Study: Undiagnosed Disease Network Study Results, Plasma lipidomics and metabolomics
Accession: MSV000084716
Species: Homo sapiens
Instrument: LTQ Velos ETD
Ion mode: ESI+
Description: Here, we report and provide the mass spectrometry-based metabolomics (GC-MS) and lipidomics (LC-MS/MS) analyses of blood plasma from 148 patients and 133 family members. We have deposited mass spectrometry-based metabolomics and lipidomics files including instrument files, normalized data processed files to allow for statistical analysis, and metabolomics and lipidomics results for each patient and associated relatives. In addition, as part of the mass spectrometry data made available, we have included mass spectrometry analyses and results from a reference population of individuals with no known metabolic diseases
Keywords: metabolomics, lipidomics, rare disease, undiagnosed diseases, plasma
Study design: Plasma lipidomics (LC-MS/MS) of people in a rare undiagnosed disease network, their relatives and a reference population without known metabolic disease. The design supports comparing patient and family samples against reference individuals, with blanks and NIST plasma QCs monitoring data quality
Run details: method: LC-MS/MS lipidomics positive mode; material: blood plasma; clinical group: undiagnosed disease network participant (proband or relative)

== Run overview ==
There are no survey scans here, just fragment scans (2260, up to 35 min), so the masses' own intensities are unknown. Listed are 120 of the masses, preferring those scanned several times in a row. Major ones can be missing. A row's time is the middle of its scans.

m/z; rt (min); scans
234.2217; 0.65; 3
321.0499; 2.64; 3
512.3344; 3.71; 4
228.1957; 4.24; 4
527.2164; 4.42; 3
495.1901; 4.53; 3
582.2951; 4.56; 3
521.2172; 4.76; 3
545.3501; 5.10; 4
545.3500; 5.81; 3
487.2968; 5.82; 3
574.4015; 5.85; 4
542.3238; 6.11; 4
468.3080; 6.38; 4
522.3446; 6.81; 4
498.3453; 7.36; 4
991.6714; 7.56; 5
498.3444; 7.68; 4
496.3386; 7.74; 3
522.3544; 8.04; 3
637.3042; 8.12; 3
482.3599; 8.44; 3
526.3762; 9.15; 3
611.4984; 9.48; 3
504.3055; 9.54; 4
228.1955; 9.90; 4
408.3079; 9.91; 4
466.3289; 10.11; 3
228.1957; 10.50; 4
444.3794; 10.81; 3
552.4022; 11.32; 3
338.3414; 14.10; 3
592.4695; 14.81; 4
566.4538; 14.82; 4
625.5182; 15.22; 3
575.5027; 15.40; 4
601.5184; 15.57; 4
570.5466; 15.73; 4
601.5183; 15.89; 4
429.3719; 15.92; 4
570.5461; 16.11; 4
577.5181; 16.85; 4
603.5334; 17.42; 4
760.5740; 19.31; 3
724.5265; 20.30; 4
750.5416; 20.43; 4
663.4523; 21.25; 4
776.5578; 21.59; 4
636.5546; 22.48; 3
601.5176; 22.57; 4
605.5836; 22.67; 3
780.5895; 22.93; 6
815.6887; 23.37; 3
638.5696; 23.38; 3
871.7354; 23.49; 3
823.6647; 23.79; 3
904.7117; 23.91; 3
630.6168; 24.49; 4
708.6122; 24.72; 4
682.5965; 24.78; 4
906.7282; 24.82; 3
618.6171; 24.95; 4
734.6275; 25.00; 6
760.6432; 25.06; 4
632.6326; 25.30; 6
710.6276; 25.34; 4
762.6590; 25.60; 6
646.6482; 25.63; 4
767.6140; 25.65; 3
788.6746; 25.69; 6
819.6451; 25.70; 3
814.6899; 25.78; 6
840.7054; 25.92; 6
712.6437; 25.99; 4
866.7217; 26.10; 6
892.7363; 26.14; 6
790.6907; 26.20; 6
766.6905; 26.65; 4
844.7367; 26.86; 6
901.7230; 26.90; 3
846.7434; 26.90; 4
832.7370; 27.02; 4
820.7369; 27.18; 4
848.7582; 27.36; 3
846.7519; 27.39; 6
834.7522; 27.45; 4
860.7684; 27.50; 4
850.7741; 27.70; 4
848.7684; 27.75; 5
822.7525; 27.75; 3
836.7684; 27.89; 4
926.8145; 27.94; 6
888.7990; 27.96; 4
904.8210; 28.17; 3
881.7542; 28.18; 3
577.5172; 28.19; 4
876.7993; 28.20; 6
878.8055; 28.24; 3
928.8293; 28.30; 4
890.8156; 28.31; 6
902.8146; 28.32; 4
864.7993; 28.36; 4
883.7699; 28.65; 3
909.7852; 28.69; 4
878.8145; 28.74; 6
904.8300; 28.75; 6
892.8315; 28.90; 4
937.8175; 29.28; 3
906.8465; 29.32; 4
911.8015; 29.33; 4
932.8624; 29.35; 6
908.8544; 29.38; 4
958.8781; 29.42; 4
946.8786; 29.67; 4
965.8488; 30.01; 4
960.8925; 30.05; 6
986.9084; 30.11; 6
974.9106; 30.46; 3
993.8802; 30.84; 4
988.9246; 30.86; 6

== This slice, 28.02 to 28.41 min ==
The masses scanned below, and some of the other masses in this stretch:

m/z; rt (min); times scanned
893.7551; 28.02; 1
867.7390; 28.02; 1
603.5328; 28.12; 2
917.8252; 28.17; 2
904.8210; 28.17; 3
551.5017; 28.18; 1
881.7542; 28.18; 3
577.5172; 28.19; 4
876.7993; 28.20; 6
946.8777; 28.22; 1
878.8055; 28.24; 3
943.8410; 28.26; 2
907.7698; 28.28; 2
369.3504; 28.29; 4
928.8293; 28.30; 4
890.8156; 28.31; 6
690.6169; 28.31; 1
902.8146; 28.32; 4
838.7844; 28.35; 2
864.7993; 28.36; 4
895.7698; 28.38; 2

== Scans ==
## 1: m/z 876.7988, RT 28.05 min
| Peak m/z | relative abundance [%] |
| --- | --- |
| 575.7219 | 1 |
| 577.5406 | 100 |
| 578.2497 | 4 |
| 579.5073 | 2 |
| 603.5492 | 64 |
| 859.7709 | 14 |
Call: Tentative composition C55H106NO6+. Confidence 0.81.
Fragment ions:
  m/z 859.7709 C55H103O6+

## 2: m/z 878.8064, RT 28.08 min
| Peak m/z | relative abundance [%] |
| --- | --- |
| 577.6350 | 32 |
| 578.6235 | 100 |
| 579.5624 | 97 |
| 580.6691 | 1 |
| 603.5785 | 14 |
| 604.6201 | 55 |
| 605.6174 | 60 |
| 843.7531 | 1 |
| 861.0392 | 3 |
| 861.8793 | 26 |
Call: Tentative composition C55H106NO6+. What was isolated is the M+2 isotope of that ion.

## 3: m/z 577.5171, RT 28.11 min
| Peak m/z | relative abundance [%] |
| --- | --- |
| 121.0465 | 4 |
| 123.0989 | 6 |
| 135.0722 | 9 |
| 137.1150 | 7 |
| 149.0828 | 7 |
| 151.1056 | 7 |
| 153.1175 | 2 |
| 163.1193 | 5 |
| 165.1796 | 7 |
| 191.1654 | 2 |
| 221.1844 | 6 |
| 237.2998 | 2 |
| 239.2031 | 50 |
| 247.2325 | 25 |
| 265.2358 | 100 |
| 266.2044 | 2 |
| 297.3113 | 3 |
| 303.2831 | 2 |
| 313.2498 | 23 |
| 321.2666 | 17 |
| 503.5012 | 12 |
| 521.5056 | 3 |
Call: Tentative composition C37H69O4+. A better scan would help confirm this.

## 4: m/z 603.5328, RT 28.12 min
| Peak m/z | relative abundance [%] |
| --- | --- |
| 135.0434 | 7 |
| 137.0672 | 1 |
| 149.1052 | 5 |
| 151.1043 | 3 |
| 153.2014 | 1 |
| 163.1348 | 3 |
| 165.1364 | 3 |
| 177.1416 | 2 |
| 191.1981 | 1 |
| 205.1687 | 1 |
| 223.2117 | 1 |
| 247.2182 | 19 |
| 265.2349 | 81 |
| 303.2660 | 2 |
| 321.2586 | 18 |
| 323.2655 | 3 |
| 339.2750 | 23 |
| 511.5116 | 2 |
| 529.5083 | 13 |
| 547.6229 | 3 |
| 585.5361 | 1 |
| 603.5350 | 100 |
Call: Tentative composition C39H71O4+. A better scan would help confirm this. Some main peaks are unassigned, so the spectrum may be mixed.

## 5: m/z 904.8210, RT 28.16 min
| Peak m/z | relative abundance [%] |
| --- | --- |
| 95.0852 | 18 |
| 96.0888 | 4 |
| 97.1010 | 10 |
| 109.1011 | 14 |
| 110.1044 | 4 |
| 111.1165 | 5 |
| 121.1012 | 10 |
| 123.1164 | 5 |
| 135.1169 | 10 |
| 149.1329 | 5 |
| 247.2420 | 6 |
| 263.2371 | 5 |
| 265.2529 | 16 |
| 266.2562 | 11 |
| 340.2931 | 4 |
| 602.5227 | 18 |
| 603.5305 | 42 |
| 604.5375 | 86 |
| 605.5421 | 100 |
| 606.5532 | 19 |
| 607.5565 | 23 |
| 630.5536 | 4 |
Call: Composition C57H108NO6+; not identified further. What was isolated is the M+2 isotope of that ion.

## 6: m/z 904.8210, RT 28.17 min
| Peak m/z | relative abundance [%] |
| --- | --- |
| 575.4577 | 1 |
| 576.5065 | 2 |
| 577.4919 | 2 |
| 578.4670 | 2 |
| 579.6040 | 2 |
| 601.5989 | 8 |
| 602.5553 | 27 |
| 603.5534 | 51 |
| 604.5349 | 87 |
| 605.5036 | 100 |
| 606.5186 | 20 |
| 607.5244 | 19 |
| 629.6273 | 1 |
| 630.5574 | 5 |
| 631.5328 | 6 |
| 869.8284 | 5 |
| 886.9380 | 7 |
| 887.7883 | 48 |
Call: Tentative composition C57H108NO6+. What was isolated is the M+2 isotope of that ion.

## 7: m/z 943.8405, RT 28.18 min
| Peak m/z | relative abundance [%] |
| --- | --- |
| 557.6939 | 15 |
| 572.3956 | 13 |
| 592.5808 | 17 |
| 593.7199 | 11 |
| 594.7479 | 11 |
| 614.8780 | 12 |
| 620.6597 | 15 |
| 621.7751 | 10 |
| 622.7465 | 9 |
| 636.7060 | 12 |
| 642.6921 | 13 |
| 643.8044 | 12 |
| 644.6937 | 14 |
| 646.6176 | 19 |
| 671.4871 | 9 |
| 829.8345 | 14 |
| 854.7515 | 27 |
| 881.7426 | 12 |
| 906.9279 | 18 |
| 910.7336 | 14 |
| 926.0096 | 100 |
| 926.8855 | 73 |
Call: Tentative composition C59H111N2O6+. This ion alone may not settle the call.

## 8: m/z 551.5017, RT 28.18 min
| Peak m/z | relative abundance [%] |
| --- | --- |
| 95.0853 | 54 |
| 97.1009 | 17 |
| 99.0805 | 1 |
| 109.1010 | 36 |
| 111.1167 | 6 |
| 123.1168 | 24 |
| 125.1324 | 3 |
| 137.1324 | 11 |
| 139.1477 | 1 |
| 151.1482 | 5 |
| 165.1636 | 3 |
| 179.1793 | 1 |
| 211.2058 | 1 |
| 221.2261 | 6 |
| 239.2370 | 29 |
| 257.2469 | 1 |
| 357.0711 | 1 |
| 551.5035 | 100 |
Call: Composition C35H67O4+; not identified further. Confidence 1.00.
Fragment ions:
  m/z 95.0853 C7H11+
  m/z 97.1009 C7H13+
  m/z 109.1010 C8H13+
  m/z 111.1167 C8H15+
  m/z 123.1168 C9H15+
  m/z 125.1324 C9H17+
  m/z 137.1324 C10H17+
  m/z 151.1482 C11H19+
  m/z 165.1636 C12H21+
  m/z 221.2261 C16H29+
  m/z 239.2370 C16H31O+
  m/z 551.5035 C35H67O4+ precursor

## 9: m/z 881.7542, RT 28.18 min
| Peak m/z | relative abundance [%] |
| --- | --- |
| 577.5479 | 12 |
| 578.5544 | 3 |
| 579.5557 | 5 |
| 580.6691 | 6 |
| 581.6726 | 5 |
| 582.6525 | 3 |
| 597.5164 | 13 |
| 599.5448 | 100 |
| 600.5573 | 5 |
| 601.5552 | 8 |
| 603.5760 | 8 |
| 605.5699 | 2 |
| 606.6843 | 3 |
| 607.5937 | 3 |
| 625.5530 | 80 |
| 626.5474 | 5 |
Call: Composition C55H102NaO6+; not identified further. A better scan would help confirm this.

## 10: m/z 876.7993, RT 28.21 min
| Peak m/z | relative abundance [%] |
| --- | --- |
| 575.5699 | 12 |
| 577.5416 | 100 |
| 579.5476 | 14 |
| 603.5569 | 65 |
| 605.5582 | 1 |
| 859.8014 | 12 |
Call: Tentative composition C55H106NO6+. Confidence 0.80.
Fragment ions:
  m/z 603.5569 C36H75O6+
  m/z 859.8014 C55H105NO5+•

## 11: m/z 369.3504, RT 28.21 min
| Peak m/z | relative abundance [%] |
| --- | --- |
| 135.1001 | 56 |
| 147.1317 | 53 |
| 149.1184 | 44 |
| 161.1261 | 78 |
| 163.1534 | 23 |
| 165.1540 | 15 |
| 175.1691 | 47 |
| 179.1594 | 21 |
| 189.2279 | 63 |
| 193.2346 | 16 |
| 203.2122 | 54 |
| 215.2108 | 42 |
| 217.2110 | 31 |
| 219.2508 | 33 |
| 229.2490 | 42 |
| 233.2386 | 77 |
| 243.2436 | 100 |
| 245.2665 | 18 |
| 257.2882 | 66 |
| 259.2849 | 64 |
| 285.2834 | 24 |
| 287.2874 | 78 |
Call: Composition C27H45+; not identified further. A better scan would help confirm this. Some main peaks are unassigned, so the spectrum may be mixed.

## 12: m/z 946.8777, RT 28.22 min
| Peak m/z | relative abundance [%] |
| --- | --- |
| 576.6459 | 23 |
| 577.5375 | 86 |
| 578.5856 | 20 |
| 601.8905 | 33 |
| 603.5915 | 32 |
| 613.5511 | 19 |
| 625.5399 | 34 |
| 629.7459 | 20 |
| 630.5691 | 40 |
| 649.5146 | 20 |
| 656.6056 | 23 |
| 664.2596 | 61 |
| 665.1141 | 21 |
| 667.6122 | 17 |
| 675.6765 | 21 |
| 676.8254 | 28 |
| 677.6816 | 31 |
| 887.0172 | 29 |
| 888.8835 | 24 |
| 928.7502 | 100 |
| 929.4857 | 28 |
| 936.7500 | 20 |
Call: Tentative composition C60H116NO6+.

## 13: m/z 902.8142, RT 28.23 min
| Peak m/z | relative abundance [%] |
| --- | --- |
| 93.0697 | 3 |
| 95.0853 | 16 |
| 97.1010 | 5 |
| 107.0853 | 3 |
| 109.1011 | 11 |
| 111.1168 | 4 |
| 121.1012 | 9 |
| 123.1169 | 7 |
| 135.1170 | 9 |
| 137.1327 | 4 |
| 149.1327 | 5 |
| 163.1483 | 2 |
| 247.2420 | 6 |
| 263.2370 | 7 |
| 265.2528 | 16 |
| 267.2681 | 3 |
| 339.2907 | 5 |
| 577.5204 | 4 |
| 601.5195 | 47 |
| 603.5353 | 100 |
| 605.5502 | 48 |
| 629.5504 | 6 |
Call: triacylglycerol; TG 54:3; C57H104O6; [M+NH4]+.
Fragment ions:
  m/z 95.0853 C7H11+
  m/z 97.1010 C7H13+
  m/z 109.1011 C8H13+
  m/z 121.1012 C9H13+
  m/z 123.1169 C9H15+
  m/z 135.1170 C10H15+
  m/z 149.1327 C11H17+
  m/z 247.2420 C18H31+
  m/z 263.2370 C18H31O+
  m/z 265.2528 C18H33O+
  m/z 601.5195 C39H69O4+
  m/z 603.5353 C39H71O4+
  m/z 605.5502 C39H73O4+
  m/z 629.5504 C41H73O4+

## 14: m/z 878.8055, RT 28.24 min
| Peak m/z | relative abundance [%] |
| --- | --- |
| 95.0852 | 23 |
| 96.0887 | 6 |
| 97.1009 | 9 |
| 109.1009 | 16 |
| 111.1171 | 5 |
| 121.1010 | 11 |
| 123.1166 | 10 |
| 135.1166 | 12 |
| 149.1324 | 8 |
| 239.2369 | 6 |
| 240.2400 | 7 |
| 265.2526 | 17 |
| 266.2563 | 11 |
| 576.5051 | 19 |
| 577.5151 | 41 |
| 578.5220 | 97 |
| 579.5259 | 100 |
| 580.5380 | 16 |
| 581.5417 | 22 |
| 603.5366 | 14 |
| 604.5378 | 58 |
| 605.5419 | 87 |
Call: Composition C55H106NO6+; not identified further. What was isolated is the M+2 isotope of that ion.

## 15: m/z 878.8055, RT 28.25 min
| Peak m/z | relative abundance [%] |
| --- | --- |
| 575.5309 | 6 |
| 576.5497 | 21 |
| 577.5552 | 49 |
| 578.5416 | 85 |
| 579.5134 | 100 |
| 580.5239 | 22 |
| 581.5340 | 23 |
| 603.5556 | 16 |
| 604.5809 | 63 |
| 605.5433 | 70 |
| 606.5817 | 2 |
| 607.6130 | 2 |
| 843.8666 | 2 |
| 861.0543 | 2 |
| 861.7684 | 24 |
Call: Composition C55H106NO6+; not identified further. What was isolated is the M+2 isotope of that ion.

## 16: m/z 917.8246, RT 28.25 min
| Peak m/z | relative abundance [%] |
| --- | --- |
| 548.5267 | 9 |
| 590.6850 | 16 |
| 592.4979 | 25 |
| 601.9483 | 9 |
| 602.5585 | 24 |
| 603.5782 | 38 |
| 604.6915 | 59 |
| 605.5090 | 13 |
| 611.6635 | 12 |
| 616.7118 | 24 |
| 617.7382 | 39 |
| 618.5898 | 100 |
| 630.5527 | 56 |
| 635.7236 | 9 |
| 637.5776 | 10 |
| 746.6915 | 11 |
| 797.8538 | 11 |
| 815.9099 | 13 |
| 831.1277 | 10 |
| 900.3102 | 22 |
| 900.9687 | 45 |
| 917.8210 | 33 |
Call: Tentative composition C57H109N2O6+. This ion alone may not settle the call.

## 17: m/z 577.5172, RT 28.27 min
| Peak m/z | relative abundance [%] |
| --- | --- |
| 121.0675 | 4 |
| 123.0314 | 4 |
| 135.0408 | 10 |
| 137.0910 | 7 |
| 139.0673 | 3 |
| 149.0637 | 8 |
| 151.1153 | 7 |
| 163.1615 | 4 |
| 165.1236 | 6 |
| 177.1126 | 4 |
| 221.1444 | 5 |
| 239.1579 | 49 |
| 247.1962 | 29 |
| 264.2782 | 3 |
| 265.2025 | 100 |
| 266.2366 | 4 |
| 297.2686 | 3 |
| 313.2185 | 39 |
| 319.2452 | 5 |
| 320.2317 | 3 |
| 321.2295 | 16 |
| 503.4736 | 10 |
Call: Composition C37H69O4+; not identified further. A better scan would help confirm this.

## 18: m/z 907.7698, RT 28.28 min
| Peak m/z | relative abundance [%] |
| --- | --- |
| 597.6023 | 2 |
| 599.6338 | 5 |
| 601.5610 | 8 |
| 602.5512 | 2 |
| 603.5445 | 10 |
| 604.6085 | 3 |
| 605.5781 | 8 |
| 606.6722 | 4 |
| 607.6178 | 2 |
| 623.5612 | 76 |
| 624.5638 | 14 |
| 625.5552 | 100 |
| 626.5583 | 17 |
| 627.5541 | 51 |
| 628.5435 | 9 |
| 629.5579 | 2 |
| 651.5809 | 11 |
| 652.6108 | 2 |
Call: Comes out with scan 13, and the two masses fit one molecule, C57H104O6, as [M+NH4]+ there and [M+Na]+ here. That would make the ion C57H104NaO6+.
Fragment ions:
  m/z 603.5445 C41H72NaO+
  m/z 623.5612 C39H75O5+
  m/z 627.5541 C38H75O6+

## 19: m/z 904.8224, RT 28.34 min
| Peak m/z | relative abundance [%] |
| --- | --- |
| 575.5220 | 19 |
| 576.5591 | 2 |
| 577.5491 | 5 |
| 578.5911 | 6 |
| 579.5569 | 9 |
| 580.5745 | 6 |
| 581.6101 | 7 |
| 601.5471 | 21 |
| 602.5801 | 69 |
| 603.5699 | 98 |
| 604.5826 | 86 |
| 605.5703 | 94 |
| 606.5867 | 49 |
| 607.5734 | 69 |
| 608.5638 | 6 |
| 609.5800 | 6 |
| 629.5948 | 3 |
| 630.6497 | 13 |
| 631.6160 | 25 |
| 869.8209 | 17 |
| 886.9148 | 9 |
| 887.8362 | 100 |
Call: Tentative composition C57H108NO6+. What was isolated is the M+2 isotope of that ion.

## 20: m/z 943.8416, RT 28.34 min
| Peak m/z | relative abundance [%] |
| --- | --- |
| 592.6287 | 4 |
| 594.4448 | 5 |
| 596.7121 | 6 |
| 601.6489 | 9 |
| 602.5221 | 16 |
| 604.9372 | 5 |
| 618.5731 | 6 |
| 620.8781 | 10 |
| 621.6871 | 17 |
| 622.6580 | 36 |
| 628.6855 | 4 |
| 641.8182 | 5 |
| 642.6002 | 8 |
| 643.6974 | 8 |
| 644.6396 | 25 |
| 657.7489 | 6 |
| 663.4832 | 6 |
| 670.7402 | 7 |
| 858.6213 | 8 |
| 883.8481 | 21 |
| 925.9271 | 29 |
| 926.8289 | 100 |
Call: Tentative composition C59H111N2O6+. This ion alone may not settle the call.

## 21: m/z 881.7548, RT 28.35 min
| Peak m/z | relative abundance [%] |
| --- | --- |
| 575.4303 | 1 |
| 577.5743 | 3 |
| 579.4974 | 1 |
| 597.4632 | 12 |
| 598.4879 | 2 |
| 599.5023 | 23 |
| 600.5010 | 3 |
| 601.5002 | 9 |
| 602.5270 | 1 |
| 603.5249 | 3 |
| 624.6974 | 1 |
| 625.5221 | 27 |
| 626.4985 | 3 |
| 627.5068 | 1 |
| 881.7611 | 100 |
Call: Composition C55H102NaO6+; not identified further. A better scan would help confirm this.

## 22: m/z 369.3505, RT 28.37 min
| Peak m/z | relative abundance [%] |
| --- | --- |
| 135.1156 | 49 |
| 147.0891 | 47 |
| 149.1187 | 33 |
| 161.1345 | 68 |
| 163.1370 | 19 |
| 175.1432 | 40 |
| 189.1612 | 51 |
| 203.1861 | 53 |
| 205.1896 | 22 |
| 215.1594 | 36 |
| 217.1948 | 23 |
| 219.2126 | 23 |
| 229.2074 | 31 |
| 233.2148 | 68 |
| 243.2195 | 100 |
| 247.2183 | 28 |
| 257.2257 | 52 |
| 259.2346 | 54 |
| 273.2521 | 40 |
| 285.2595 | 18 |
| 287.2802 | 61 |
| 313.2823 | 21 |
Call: Tentative composition C27H45+. A better scan would help confirm this. Some main peaks are unassigned, so the spectrum may be mixed.

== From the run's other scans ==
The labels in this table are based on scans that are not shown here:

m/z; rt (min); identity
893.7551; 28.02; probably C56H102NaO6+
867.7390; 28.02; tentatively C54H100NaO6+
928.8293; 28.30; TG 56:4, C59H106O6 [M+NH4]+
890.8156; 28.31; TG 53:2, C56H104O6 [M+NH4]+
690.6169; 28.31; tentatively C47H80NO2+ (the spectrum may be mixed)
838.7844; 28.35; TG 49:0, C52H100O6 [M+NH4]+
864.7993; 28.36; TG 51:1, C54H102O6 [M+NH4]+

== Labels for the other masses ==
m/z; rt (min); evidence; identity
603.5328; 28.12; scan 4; tentatively C39H71O4+ (the spectrum may be mixed)
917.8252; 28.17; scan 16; tentatively C57H109N2O6+
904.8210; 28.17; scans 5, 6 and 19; perhaps an isotope peak of C57H108NO6+
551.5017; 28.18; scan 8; C35H67O4+
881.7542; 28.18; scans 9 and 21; probably C55H102NaO6+
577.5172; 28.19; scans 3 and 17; tentatively C37H69O4+
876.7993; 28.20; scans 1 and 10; tentatively C55H106NO6+
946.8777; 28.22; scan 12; tentatively C60H116NO6+
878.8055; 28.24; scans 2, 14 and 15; perhaps an isotope peak of C55H106NO6+
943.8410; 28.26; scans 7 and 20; tentatively C59H111N2O6+
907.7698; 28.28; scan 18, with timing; probably [M+Na]+ of the molecule that gives 902.8146 (TG 54:3)
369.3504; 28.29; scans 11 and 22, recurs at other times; probably C27H45+ (the spectrum may be mixed) (perhaps background, or a peak's tail)
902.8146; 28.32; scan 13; TG 54:3, C57H104O6 [M+NH4]+
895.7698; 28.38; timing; probably [M+Na]+ of the molecule that gives 890.8156 (TG 53:2)

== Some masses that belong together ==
- At 28.31 min, 2 masses probably come from one molecule, TG 53:2 (C56H104O6): 890.8156 [M+NH4]+ and 895.7698 [M+Na]+.
- At 28.32 min, 2 masses probably come from one molecule, TG 54:3 (C57H104O6): 902.8146 [M+NH4]+ and 907.7698 [M+Na]+.